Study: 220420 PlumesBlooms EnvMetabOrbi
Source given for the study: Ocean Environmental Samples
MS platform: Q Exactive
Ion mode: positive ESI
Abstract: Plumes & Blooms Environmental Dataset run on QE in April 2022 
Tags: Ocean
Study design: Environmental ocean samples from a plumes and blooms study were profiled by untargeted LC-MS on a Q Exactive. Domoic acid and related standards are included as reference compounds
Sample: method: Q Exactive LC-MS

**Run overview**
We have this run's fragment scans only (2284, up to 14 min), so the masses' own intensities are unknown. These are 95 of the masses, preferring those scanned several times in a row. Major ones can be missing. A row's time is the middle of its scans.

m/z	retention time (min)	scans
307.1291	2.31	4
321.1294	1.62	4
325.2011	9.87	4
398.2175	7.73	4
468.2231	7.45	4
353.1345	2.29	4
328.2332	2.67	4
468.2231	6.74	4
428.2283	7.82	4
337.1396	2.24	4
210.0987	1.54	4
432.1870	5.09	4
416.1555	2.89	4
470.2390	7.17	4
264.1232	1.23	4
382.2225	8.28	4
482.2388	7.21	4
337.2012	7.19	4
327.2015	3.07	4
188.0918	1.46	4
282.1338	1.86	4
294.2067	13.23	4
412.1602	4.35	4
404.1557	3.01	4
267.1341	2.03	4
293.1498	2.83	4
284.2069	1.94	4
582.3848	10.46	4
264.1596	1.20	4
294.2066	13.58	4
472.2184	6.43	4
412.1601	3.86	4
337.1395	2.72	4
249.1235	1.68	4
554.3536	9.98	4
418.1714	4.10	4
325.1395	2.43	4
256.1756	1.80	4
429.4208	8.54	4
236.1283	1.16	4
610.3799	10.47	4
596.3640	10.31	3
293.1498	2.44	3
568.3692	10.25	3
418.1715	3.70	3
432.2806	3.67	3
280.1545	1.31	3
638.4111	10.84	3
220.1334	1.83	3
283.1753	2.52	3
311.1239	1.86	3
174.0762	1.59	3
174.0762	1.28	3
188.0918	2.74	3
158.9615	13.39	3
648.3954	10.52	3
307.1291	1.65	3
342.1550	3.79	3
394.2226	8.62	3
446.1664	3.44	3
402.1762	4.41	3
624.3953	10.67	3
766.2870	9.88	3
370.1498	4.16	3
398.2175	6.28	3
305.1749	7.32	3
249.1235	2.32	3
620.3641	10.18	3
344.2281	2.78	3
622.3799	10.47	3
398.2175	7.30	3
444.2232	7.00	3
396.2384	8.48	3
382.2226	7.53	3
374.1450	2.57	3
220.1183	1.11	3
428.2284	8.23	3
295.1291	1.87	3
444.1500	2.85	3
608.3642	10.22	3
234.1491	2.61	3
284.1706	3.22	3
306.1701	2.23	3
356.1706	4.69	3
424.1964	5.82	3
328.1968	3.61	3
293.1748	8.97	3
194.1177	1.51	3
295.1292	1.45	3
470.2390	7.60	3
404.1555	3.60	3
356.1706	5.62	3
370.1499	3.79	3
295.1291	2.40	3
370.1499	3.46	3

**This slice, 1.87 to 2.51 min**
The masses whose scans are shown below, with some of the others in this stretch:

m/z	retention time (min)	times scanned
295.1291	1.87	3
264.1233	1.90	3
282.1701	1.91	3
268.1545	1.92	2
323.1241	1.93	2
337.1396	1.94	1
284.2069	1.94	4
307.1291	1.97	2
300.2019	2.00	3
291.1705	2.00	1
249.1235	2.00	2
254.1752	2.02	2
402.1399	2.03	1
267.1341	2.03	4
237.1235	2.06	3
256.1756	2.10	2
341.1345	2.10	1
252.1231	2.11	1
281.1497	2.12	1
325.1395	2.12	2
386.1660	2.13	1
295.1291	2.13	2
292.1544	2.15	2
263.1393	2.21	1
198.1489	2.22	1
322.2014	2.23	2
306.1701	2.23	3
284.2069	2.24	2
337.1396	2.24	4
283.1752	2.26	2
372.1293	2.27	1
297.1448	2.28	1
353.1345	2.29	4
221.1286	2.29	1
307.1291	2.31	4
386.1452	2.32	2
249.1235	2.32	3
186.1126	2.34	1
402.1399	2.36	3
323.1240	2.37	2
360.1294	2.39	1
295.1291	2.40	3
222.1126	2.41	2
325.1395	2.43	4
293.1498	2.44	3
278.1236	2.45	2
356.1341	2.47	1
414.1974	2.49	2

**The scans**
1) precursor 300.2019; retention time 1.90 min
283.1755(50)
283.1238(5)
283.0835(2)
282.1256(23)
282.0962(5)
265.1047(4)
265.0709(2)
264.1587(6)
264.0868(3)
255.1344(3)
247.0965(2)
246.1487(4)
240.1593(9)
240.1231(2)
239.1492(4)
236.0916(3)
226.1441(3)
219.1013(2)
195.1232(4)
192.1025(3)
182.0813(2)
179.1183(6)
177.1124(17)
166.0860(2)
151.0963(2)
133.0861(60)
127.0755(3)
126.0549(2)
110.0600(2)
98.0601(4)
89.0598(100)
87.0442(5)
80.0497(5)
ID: C12H26O7, seen as [M+NH4]+; assigned to Hexaethylene glycol, OCCOCCOCCOCCOCCOCCO.
Ranked candidates for C12H26O7 [M+NH4]+: Hexaethylene glycol, OCCOCCOCCOCCOCCOCCO (0.91) | other (0.09)
Peak assignments: 87.0442: C4H7O2+ | 89.0598: C4H9O2+ (piece *CCOCCO) | 133.0861: C6H13O3+ (piece *CCOCCOCCO) | 195.1232: C8H19O5+ (piece *OCCOCCOCCOCCO) | 239.1492: C10H23O6+ (piece *OCCOCCOCCOCCOCCO) | 283.1755: C12H27O7+ (loss of NH3)

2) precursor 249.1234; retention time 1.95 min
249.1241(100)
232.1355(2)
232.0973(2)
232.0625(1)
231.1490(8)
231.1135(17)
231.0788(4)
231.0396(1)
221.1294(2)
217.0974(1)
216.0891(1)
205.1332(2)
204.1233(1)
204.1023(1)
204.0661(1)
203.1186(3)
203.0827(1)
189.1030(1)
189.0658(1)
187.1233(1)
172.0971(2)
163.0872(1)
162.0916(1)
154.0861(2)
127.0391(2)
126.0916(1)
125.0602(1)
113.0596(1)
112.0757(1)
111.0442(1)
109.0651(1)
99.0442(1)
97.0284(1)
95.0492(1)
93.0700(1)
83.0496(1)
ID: Ion formula C13H17N2O3+; adduct and structure open.
Peak assignments: 83.0496: C5H7O+ | 93.0700: C7H9+ | 95.0492: C6H7O+ | 97.0284: C5H5O2+ | 109.0651: C7H9O+ | 111.0442: C6H7O2+ | 112.0757: C6H10NO+ | 113.0596: C6H9O2+ | 125.0602: C7H9O2+ | 127.0391: C6H7O3+ | 154.0861: C8H12NO2+ (loss of C5H5NO) | 162.0916: C10H12NO+ (loss of C3H5NO2) | 163.0872: C9H11N2O+ (loss of C4H6O2) | 172.0971: C8H14NO3+ (loss of C5H3N) | 187.1233: C12H15N2+ (loss of CH2O3) | 189.0658: C10H9N2O2+ (loss of C3H8O) | 189.1030: C11H13N2O+ (loss of C2H4O2) | 203.0827: C11H11N2O2+ (loss of C2H6O) | 203.1186: C12H15N2O+ (loss of CH2O2) | 204.0661: C11H10NO3+ (loss of C2H7N) | 204.1023: C12H14NO2+ (loss of CH3NO) | 205.1332: C12H17N2O+ (loss of CO2) | 217.0974: C12H13N2O2+ (loss of CH4O) | 221.1294: C12H17N2O2+ (loss of CO) | 231.1135: C13H15N2O2+ (loss of H2O) | 232.0973: C13H14NO3+ (loss of NH3) | 249.1241: C13H17N2O3+ precursor

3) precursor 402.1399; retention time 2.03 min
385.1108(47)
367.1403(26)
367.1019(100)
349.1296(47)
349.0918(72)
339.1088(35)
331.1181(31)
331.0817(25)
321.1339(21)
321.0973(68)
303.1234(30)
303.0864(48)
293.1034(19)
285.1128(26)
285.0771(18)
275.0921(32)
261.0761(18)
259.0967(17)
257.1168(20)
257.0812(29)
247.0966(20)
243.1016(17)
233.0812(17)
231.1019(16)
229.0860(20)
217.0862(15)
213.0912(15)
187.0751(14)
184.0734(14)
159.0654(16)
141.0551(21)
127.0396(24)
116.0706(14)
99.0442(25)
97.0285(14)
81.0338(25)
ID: Likely formula C17H20O10 ([M+NH4]+, ion C17H24NO10+).
Peak assignments: 81.0338: C5H5O+ | 97.0285: C5H5O2+ | 99.0442: C5H7O2+ | 127.0396: C6H7O3+ | 141.0551: C7H9O3+ | 159.0654: C7H11O4+ | 187.0751: C12H11O2+ | 213.0912: C14H13O2+ | 217.0862: C13H13O3+ | 229.0860: C14H13O3+ | 231.1019: C14H15O3+ | 233.0812: C13H13O4+ | 243.1016: C15H15O3+ | 247.0966: C14H15O4+ | 257.0812: C15H13O4+ | 257.1168: C16H17O3+ | 259.0967: C15H15O4+ | 261.0761: C14H13O5+ | 275.0921: C15H15O5+ | 303.0864: C16H15O6+ | 321.0973: C16H17O7+ | 331.0817: C17H15O7+ | 339.1088: C16H19O8+ (loss of CH5NO2) | 349.0918: C17H17O8+ (loss of 2 H2O + NH3) | 367.1019: C17H19O9+ (loss of H2O + NH3)

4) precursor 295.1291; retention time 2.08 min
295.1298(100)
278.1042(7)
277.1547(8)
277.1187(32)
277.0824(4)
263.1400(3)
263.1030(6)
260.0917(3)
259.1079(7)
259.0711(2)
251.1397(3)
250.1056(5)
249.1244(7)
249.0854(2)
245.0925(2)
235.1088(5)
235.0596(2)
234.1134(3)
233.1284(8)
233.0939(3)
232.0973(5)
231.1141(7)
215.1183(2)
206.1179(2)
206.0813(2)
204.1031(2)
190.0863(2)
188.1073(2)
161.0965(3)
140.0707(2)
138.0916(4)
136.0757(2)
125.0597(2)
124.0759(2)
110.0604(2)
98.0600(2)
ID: Ion formula C14H19N2O5+; adduct and structure open.
Peak assignments: 98.0600: C5H8NO+ | 110.0604: C6H8NO+ | 124.0759: C7H10NO+ | 125.0597: C7H9O2+ | 136.0757: C8H10NO+ | 138.0916: C8H12NO+ | 140.0707: C7H10NO2+ | 161.0965: C11H13O+ | 188.1073: C12H14NO+ | 190.0863: C11H12NO2+ | 204.1031: C12H14NO2+ (loss of C2H5NO3) | 206.0813: C11H12NO3+ (loss of C3H7NO2) | 206.1179: C12H16NO2+ (loss of C2H3NO3) | 215.1183: C13H15N2O+ (loss of CH4O4) | 232.0973: C13H14NO3+ (loss of CH5NO2) | 233.1284: C13H17N2O2+ (loss of CH2O3) | 234.1134: C13H16NO3+ (loss of CH3NO2) | 235.0596: C12H11O5+ (loss of C2H8N2) | 235.1088: C12H15N2O3+ (loss of C2H4O2) | 245.0925: C13H13N2O3+ | 249.1244: C13H17N2O3+ (loss of CH2O2) | 251.1397: C13H19N2O3+ (loss of CO2) | 259.1079: C14H15N2O3+ (loss of 2 H2O) | 260.0917: C14H14NO4+ (loss of H2O + NH3) | 263.1030: C13H15N2O4+ (loss of CH4O) | 277.1187: C14H17N2O4+ (loss of H2O) | 295.1298: C14H19N2O5+ precursor

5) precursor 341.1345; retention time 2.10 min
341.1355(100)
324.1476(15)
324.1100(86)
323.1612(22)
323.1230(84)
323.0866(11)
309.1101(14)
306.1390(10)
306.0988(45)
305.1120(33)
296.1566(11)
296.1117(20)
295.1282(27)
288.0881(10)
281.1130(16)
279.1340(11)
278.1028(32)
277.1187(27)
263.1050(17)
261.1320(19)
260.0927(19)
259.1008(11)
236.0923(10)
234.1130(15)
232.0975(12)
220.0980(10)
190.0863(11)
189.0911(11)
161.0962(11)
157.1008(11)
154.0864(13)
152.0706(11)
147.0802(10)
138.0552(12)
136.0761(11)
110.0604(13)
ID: Ion formula C15H21N2O7+; adduct and structure open.

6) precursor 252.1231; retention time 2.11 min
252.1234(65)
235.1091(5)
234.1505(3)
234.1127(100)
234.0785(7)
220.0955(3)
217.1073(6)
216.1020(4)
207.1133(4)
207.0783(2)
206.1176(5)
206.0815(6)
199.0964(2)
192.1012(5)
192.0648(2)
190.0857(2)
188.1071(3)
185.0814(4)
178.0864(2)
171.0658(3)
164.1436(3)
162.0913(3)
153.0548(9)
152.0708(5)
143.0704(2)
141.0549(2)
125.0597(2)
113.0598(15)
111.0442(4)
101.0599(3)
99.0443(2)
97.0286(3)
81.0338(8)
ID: Likely formula C13H17NO4 ([M+H]+, ion C13H18NO4+).
Peak assignments: 81.0338: C5H5O+ | 113.0598: C6H9O2+ | 152.0708: C8H10NO2+ | 153.0548: C8H9O3+ (loss of C5H9NO) | 192.1012: C11H14NO2+ (loss of C2H4O2) | 206.0815: C11H12NO3+ (loss of C2H6O) | 206.1176: C12H16NO2+ (loss of CH2O2) | 216.1020: C13H14NO2+ (loss of 2 H2O) | 234.1127: C13H16NO3+ (loss of H2O) | 252.1234: C13H18NO4+ precursor

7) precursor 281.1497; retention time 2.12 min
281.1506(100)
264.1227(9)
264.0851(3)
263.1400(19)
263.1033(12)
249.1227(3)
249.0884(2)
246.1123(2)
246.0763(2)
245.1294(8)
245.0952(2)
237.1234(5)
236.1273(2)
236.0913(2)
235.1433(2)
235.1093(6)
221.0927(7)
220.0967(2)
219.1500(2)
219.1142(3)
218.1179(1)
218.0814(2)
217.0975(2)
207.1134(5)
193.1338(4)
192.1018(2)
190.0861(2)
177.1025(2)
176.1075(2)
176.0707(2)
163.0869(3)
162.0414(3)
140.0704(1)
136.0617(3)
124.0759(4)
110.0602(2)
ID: Ion formula C14H21N2O4+; adduct and structure open. This scan alone may not settle the call.
Peak assignments: 110.0602: C6H8NO+ | 124.0759: C7H10NO+ | 140.0704: C7H10NO2+ | 163.0869: C9H11N2O+ | 176.0707: C10H10NO2+ | 176.1075: C11H14NO+ | 177.1025: C10H13N2O+ | 190.0861: C11H12NO2+ (loss of C3H9NO2) | 192.1018: C11H14NO2+ (loss of C3H7NO2) | 193.1338: C11H17N2O+ (loss of C3H4O3) | 207.1134: C11H15N2O2+ (loss of C3H6O2) | 217.0975: C12H13N2O2+ | 218.0814: C12H12NO3+ | 218.1179: C13H16NO2+ (loss of CH5NO2) | 219.1500: C13H19N2O+ (loss of CH2O3) | 220.0967: C12H14NO3+ (loss of C2H7NO) | 221.0927: C11H13N2O3+ (loss of C3H8O) | 236.0913: C12H14NO4+ (loss of C2H7N) | 237.1234: C12H17N2O3+ (loss of C2H4O) | 245.1294: C14H17N2O2+ (loss of 2 H2O) | 246.1123: C14H16NO3+ (loss of H2O + NH3) | 249.1227: C13H17N2O3+ (loss of CH4O) | 263.1400: C14H19N2O3+ (loss of H2O) | 264.1227: C14H18NO4+ (loss of NH3) | 281.1506: C14H21N2O4+ precursor

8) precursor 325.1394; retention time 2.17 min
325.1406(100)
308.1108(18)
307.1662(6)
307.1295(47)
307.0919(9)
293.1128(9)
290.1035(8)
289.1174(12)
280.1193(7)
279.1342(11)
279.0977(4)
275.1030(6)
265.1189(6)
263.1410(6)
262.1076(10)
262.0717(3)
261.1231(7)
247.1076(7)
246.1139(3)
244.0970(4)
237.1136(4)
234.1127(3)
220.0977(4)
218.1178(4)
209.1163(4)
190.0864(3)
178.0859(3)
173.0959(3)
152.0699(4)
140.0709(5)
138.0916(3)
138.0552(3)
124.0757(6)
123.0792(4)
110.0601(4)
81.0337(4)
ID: Ion formula C15H21N2O6+; adduct and structure open.
Peak assignments: 81.0337: C5H5O+ | 110.0601: C6H8NO+ | 124.0757: C7H10NO+ | 138.0552: C7H8NO2+ | 138.0916: C8H12NO+ | 140.0709: C7H10NO2+ | 152.0699: C8H10NO2+ | 173.0959: C12H13O+ | 178.0859: C10H12NO2+ | 190.0864: C11H12NO2+ | 218.1178: C13H16NO2+ | 220.0977: C12H14NO3+ | 234.1127: C13H16NO3+ (loss of C2H5NO3) | 244.0970: C14H14NO3+ | 247.1076: C13H15N2O3+ (loss of C2H6O3) | 261.1231: C14H17N2O3+ (loss of CH2O2 + H2O) | 262.0717: C13H12NO5+ | 262.1076: C14H16NO4+ (loss of CH5NO2) | 265.1189: C13H17N2O4+ (loss of C2H4O2) | 275.1030: C14H15N2O4+ | 279.0977: C13H15N2O5+ (loss of C2H6O) | 279.1342: C14H19N2O4+ (loss of CH2O2) | 290.1035: C15H16NO5+ (loss of H2O + NH3) | 293.1128: C14H17N2O5+ (loss of CH4O) | 307.1295: C15H19N2O5+ (loss of H2O) | 325.1406: C15H21N2O6+ precursor

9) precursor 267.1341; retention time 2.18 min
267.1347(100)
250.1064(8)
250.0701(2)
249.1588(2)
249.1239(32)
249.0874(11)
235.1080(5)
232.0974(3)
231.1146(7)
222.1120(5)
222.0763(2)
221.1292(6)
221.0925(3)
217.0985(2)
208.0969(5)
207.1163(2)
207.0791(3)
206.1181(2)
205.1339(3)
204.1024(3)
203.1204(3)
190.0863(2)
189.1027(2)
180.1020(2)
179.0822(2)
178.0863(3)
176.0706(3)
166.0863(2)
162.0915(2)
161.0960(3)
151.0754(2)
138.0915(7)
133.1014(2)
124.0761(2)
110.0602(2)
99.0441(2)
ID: Ion formula C13H19N2O4+; adduct and structure open.
Peak assignments: 99.0441: C5H7O2+ | 110.0602: C6H8NO+ | 124.0761: C7H10NO+ | 133.1014: C10H13+ | 138.0915: C8H12NO+ | 151.0754: C9H11O2+ | 161.0960: C11H13O+ | 162.0915: C10H12NO+ | 166.0863: C9H12NO2+ | 176.0706: C10H10NO2+ (loss of C3H9NO2) | 178.0863: C10H12NO2+ (loss of C3H7NO2) | 179.0822: C9H11N2O2+ (loss of C4H8O2) | 180.1020: C10H14NO2+ (loss of C3H5NO2) | 189.1027: C11H13N2O+ (loss of C2H6O3) | 190.0863: C11H12NO2+ (loss of C2H7NO2) | 204.1024: C12H14NO2+ (loss of CH5NO2) | 205.1339: C12H17N2O+ (loss of CH2O3) | 206.1181: C12H16NO2+ (loss of CH3NO2) | 208.0969: C11H14NO3+ (loss of C2H5NO) | 221.0925: C11H13N2O3+ (loss of C2H6O) | 221.1292: C12H17N2O2+ (loss of CH2O2) | 222.0763: C11H12NO4+ (loss of C2H7N) | 222.1120: C12H16NO3+ (loss of CH3NO) | 232.0974: C13H14NO3+ (loss of H2O + NH3) | 235.1080: C12H15N2O3+ (loss of CH4O) | 249.1239: C13H17N2O3+ (loss of H2O) | 267.1347: C13H19N2O4+ precursor

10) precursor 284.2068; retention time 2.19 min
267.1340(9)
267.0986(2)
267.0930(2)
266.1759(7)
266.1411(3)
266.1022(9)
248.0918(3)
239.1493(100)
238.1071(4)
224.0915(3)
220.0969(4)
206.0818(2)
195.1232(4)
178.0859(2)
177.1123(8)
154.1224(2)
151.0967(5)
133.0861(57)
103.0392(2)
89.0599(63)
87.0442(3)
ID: Likely formula C12H26O6 ([M+NH4]+, ion C12H30NO6+). Likely class: Organooxygen compounds.
Ranked candidates for C12H26O6 [M+NH4]+: 3,6,9,12,15-Pentaoxaheptadecan-1-ol, CCOCCOCCOCCOCCOCCO (0.41) | other (0.59)
Peak assignments: 89.0599: C4H9O2+ | 133.0861: C6H13O3+ | 151.0967: C6H15O4+ | 239.1493: C10H23O6+ (loss of C2H7N)

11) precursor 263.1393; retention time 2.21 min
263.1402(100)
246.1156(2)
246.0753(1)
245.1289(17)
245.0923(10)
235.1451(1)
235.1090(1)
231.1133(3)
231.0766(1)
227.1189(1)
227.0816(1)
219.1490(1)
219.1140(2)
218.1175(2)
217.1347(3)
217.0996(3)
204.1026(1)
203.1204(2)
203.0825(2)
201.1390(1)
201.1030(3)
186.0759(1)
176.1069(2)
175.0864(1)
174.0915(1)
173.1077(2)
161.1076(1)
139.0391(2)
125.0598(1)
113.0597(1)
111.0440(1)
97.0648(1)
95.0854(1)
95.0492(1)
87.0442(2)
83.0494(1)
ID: Best ion formula, uncertain: C14H19N2O3+.
Peak assignments: 83.0494: C5H7O+ | 87.0442: C4H7O2+ | 95.0492: C6H7O+ | 95.0854: C7H11+ | 97.0648: C6H9O+ | 111.0440: C6H7O2+ | 113.0597: C6H9O2+ | 125.0598: C7H9O2+ | 139.0391: C7H7O3+ | 161.1076: C10H13N2+ | 173.1077: C11H13N2+ (loss of C3H6O3) | 174.0915: C11H12NO+ (loss of C3H7NO2) | 175.0864: C10H11N2O+ (loss of C4H8O2) | 176.1069: C11H14NO+ (loss of C3H5NO2) | 201.1030: C12H13N2O+ (loss of C2H6O2) | 201.1390: C13H17N2+ (loss of CH2O3) | 203.0825: C11H11N2O2+ (loss of C3H8O) | 204.1026: C12H14NO2+ (loss of C2H5NO) | 217.1347: C13H17N2O+ (loss of CH2O2) | 218.1175: C13H16NO2+ (loss of CH3NO) | 219.1140: C12H15N2O2+ (loss of C2H4O) | 219.1490: C13H19N2O+ (loss of CO2) | 227.1189: C14H15N2O+ (loss of 2 H2O) | 231.1133: C13H15N2O2+ (loss of CH4O) | 235.1451: C13H19N2O2+ (loss of CO) | 245.1289: C14H17N2O2+ (loss of H2O) | 263.1402: C14H19N2O3+ precursor

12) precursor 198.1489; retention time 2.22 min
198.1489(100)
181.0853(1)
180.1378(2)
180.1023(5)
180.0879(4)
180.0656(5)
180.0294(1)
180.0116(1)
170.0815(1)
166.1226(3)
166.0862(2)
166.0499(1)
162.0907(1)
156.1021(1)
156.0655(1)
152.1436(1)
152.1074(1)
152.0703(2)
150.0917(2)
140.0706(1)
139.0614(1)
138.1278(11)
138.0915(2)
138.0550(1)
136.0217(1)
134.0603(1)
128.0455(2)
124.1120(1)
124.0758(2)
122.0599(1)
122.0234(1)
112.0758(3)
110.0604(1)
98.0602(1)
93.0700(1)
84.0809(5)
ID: Ion formula C11H20NO2+; adduct and structure open.
Peak assignments: 84.0809: C5H10N+ | 93.0700: C7H9+ | 98.0602: C5H8NO+ | 110.0604: C6H8NO+ (loss of C5H12O) | 112.0758: C6H10NO+ (loss of C5H10O) | 124.0758: C7H10NO+ (loss of C4H10O) | 124.1120: C8H14N+ (loss of C3H6O2) | 138.0915: C8H12NO+ (loss of C3H8O) | 138.1278: C9H16N+ (loss of C2H4O2) | 140.0706: C7H10NO2+ (loss of C4H10) | 150.0917: C9H12NO+ | 152.1074: C9H14NO+ (loss of C2H6O) | 152.1436: C10H18N+ (loss of CH2O2) | 156.1021: C8H14NO2+ (loss of C3H6) | 166.1226: C10H16NO+ (loss of CH4O) | 180.1378: C11H18NO+ (loss of H2O) | 198.1489: C11H20NO2+ precursor

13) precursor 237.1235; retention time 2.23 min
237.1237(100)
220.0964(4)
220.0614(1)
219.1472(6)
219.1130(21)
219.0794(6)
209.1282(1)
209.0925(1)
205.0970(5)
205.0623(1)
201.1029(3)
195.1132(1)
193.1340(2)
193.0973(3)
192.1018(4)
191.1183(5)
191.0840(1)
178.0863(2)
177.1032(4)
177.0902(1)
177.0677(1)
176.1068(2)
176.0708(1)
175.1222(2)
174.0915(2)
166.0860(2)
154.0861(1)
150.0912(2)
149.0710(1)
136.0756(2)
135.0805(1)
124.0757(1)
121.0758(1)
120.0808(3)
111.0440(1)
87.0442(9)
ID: Ion formula C12H17N2O3+; adduct and structure open.
Peak assignments: 87.0442: C4H7O2+ | 111.0440: C6H7O2+ | 120.0808: C8H10N+ | 121.0758: C7H9N2+ | 124.0757: C7H10NO+ | 135.0805: C9H11O+ | 136.0756: C8H10NO+ | 149.0710: C8H9N2O+ (loss of C4H8O2) | 150.0912: C9H12NO+ (loss of C3H5NO2) | 154.0861: C8H12NO2+ (loss of C4H5NO) | 166.0860: C9H12NO2+ (loss of C3H5NO) | 174.0915: C11H12NO+ (loss of CH5NO2) | 176.0708: C10H10NO2+ (loss of C2H7NO) | 176.1068: C11H14NO+ (loss of CH3NO2) | 177.1032: C10H13N2O+ (loss of C2H4O2) | 178.0863: C10H12NO2+ (loss of C2H5NO) | 191.1183: C11H15N2O+ (loss of CH2O2) | 192.1018: C11H14NO2+ (loss of CH3NO) | 193.0973: C10H13N2O2+ (loss of C2H4O) | 193.1340: C11H17N2O+ (loss of CO2) | 195.1132: C10H15N2O2+ (loss of C2H2O) | 201.1029: C12H13N2O+ (loss of 2 H2O) | 205.0970: C11H13N2O2+ (loss of CH4O) | 209.0925: C10H13N2O3+ (loss of C2H4) | 209.1282: C11H17N2O2+ (loss of CO) | 219.1130: C12H15N2O2+ (loss of H2O) | 220.0964: C12H14NO3+ (loss of NH3) | 237.1237: C12H17N2O3+ precursor

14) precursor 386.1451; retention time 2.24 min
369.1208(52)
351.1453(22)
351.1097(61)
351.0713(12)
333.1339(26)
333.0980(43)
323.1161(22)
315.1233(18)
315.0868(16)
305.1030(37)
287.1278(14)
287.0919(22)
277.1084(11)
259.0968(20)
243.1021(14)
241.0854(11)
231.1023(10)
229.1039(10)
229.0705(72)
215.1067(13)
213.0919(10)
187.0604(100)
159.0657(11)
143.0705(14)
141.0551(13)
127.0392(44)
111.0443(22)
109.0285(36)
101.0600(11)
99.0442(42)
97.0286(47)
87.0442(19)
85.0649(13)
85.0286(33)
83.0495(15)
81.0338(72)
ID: Best ion formula, uncertain: C17H24NO9+.
Peak assignments: 81.0338: C5H5O+ | 83.0495: C5H7O+ | 85.0286: C4H5O2+ | 85.0649: C5H9O+ | 87.0442: C4H7O2+ | 97.0286: C5H5O2+ | 99.0442: C5H7O2+ | 101.0600: C5H9O2+ | 109.0285: C6H5O2+ | 111.0443: C6H7O2+ | 127.0392: C6H7O3+ | 141.0551: C7H9O3+ | 143.0705: C7H11O3+ | 159.0657: C7H11O4+ | 187.0604: C8H11O5+ | 213.0919: C14H13O2+ | 215.1067: C14H15O2+ | 229.0705: C10H13O6+ | 231.1023: C14H15O3+ | 241.0854: C15H13O3+ | 243.1021: C15H15O3+ | 259.0968: C15H15O4+ | 287.0919: C16H15O5+ | 305.1030: C16H17O6+ | 315.0868: C17H15O6+ | 333.0980: C17H17O7+ (loss of 2 H2O + NH3)

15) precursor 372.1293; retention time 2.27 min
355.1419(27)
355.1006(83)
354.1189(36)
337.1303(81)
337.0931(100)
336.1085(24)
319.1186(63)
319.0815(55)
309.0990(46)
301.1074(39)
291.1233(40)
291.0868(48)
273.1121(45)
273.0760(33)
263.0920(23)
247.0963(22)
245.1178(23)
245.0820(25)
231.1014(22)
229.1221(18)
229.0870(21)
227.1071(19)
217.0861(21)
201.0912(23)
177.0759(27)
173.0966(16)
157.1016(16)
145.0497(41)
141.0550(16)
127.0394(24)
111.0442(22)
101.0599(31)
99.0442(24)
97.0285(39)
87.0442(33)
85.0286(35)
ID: Ion formula C16H22NO9+; adduct and structure open.
Peak assignments: 85.0286: C4H5O2+ | 87.0442: C4H7O2+ | 97.0285: C5H5O2+ | 99.0442: C5H7O2+ | 101.0599: C5H9O2+ | 111.0442: C6H7O2+ | 127.0394: C6H7O3+ | 141.0550: C7H9O3+ | 145.0497: C6H9O4+ | 157.1016: C12H13+ | 173.0966: C12H13O+ | 177.0759: C7H13O5+ | 201.0912: C13H13O2+ | 217.0861: C13H13O3+ | 227.1071: C15H15O2+ | 229.0870: C14H13O3+ | 229.1221: C15H17O2+ | 231.1014: C14H15O3+ | 245.0820: C14H13O4+ | 245.1178: C15H17O3+ | 247.0963: C14H15O4+ | 263.0920: C14H15O5+ | 273.0760: C15H13O5+ | 291.0868: C15H15O6+ | 319.0815: C16H15O7+ (loss of 2 H2O + NH3) | 336.1085: C16H18NO7+ (loss of 2 H2O) | 337.0931: C16H17O8+ (loss of H2O + NH3) | 354.1189: C16H20NO8+ (loss of H2O)

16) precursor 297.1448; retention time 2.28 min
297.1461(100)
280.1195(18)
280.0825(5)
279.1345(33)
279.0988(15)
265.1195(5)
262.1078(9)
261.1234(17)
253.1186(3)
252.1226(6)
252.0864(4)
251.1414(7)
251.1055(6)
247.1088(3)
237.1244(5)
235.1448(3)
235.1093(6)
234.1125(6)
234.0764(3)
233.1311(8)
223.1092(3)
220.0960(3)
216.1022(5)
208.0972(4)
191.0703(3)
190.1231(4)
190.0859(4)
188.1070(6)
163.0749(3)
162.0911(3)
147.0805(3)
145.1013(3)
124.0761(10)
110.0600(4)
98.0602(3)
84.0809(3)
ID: Ion formula C14H21N2O5+; adduct and structure open.
Peak assignments: 84.0809: C5H10N+ | 98.0602: C5H8NO+ | 110.0600: C6H8NO+ | 124.0761: C7H10NO+ | 145.1013: C11H13+ | 147.0805: C10H11O+ | 162.0911: C10H12NO+ | 163.0749: C10H11O2+ | 188.1070: C12H14NO+ | 190.0859: C11H12NO2+ | 190.1231: C12H16NO+ | 191.0703: C11H11O3+ | 208.0972: C11H14NO3+ (loss of C3H7NO2) | 216.1022: C13H14NO2+ | 234.0764: C12H12NO4+ | 234.1125: C13H16NO3+ (loss of CH5NO2) | 235.1448: C13H19N2O2+ (loss of CH2O3) | 237.1244: C12H17N2O3+ (loss of C2H4O2) | 247.1088: C13H15N2O3+ | 252.0864: C12H14NO5+ (loss of C2H7N) | 252.1226: C13H18NO4+ (loss of CH3NO) | 253.1186: C12H17N2O4+ (loss of C2H4O) | 261.1234: C14H17N2O3+ (loss of 2 H2O) | 262.1078: C14H16NO4+ (loss of H2O + NH3) | 265.1195: C13H17N2O4+ (loss of CH4O) | 279.1345: C14H19N2O4+ (loss of H2O) | 297.1461: C14H21N2O5+ precursor

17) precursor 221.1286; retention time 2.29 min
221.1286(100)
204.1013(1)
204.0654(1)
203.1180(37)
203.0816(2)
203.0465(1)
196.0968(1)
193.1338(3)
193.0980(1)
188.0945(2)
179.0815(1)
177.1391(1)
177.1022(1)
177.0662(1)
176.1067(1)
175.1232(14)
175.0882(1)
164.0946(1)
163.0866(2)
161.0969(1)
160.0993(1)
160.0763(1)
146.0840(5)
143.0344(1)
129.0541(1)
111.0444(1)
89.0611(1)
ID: Ion formula C12H17N2O2+; adduct and structure open.
Peak assignments: 146.0840: C9H10N2+• | 163.0866: C9H11N2O+ (loss of C3H6O) | 175.1232: C11H15N2+ (loss of CH2O2) | 193.1338: C11H17N2O+ (loss of CO) | 203.1180: C12H15N2O+ (loss of H2O) | 221.1286: C12H17N2O2+ precursor

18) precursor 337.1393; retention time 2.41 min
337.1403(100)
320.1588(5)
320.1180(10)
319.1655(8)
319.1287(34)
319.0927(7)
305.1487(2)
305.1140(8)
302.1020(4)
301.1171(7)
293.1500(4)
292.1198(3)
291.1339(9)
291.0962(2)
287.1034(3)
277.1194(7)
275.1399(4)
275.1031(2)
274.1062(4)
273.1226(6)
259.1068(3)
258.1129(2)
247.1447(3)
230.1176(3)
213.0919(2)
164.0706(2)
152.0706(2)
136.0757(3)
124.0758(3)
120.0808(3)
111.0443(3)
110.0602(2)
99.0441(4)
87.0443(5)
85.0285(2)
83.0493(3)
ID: Likely formula C16H20N2O6 ([M+H]+, ion C16H21N2O6+).
Peak assignments: 83.0493: C5H7O+ | 85.0285: C4H5O2+ | 87.0443: C4H7O2+ | 99.0441: C5H7O2+ | 110.0602: C6H8NO+ | 111.0443: C6H7O2+ | 120.0808: C8H10N+ | 124.0758: C7H10NO+ | 136.0757: C8H10NO+ | 152.0706: C8H10NO2+ | 164.0706: C9H10NO2+ | 213.0919: C14H13O2+ | 230.1176: C14H16NO2+ | 247.1447: C14H19N2O2+ (loss of C2H2O4) | 258.1129: C15H16NO3+ (loss of CH5NO3) | 275.1031: C14H15N2O4+ (loss of C2H6O2) | 275.1399: C15H19N2O3+ (loss of CH2O3) | 277.1194: C14H17N2O4+ (loss of C2H4O2) | 287.1034: C15H15N2O4+ | 291.1339: C15H19N2O4+ (loss of CH2O2) | 293.1500: C15H21N2O4+ (loss of CO2) | 302.1020: C16H16NO5+ (loss of H2O + NH3) | 305.1140: C15H17N2O5+ (loss of CH4O) | 319.1287: C16H19N2O5+ (loss of H2O) | 337.1403: C16H21N2O6+ precursor

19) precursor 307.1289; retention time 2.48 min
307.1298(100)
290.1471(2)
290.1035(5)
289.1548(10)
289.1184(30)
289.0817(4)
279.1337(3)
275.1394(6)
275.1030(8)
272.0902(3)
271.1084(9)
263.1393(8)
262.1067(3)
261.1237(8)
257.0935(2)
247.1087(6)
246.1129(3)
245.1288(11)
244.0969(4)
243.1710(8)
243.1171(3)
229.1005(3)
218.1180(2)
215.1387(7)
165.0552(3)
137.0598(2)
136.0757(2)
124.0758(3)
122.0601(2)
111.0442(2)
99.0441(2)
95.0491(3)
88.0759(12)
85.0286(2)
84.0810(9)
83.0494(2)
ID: Ion formula C15H19N2O5+; adduct and structure open.
Peak assignments: 83.0494: C5H7O+ | 84.0810: C5H10N+ | 85.0286: C4H5O2+ | 88.0759: C4H10NO+ | 95.0491: C6H7O+ | 99.0441: C5H7O2+ | 111.0442: C6H7O2+ | 122.0601: C7H8NO+ | 124.0758: C7H10NO+ | 136.0757: C8H10NO+ | 137.0598: C8H9O2+ | 165.0552: C9H9O3+ | 218.1180: C13H16NO2+ (loss of C2H3NO3) | 244.0969: C14H14NO3+ (loss of CH5NO2) | 245.1288: C14H17N2O2+ (loss of CH2O3) | 246.1129: C14H16NO3+ (loss of CH3NO2) | 247.1087: C13H15N2O3+ (loss of C2H4O2) | 261.1237: C14H17N2O3+ (loss of CH2O2) | 263.1393: C14H19N2O3+ (loss of CO2) | 271.1084: C15H15N2O3+ (loss of 2 H2O) | 275.1030: C14H15N2O4+ (loss of CH4O) | 279.1337: C14H19N2O4+ (loss of CO) | 289.1184: C15H17N2O4+ (loss of H2O) | 290.1035: C15H16NO5+ (loss of NH3) | 307.1298: C15H19N2O5+ precursor

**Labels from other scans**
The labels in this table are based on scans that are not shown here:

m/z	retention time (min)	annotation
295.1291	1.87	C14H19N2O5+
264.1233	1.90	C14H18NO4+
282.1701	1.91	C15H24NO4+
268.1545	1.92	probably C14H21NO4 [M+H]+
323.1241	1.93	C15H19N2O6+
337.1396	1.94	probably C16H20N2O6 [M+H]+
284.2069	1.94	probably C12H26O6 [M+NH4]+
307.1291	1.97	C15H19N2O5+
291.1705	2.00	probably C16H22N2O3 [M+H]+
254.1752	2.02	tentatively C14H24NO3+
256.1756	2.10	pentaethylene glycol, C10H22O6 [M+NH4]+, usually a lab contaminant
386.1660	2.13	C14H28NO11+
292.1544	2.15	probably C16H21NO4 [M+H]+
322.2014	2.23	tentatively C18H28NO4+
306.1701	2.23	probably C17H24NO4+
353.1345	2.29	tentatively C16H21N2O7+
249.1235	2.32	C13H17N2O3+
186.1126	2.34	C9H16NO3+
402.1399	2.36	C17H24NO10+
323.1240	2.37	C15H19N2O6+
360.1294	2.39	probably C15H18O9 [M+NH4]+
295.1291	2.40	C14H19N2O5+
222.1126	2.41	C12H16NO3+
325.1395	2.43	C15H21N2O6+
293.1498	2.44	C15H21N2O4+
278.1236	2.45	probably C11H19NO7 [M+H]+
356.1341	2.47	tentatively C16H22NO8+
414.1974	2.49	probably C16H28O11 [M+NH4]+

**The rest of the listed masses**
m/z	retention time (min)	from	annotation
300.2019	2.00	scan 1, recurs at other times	Hexaethylene glycol, C12H26O7 [M+NH4]+, usually a lab contaminant (perhaps background, or a peak's tail)
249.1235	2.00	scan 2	C13H17N2O3+
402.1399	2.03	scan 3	probably C17H20O10 [M+NH4]+
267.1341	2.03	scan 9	C13H19N2O4+
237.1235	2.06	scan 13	C12H17N2O3+
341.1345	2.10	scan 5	probably C15H21N2O7+
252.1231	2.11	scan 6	probably C13H17NO4 [M+H]+
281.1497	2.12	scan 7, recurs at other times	probably C14H21N2O4+ (perhaps background, or a peak's tail)
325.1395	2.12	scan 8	C15H21N2O6+
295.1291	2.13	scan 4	C14H19N2O5+
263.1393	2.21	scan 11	tentatively C14H19N2O3+
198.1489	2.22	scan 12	C11H20NO2+
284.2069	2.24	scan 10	probably C12H26O6 [M+NH4]+
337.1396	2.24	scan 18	probably C16H20N2O6 [M+H]+
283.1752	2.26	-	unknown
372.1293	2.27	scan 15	C16H22NO9+
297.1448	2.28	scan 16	C14H21N2O5+
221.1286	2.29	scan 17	C12H17N2O2+
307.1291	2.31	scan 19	C15H19N2O5+
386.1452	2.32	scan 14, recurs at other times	tentatively C17H24NO9+ (perhaps background, or a peak's tail)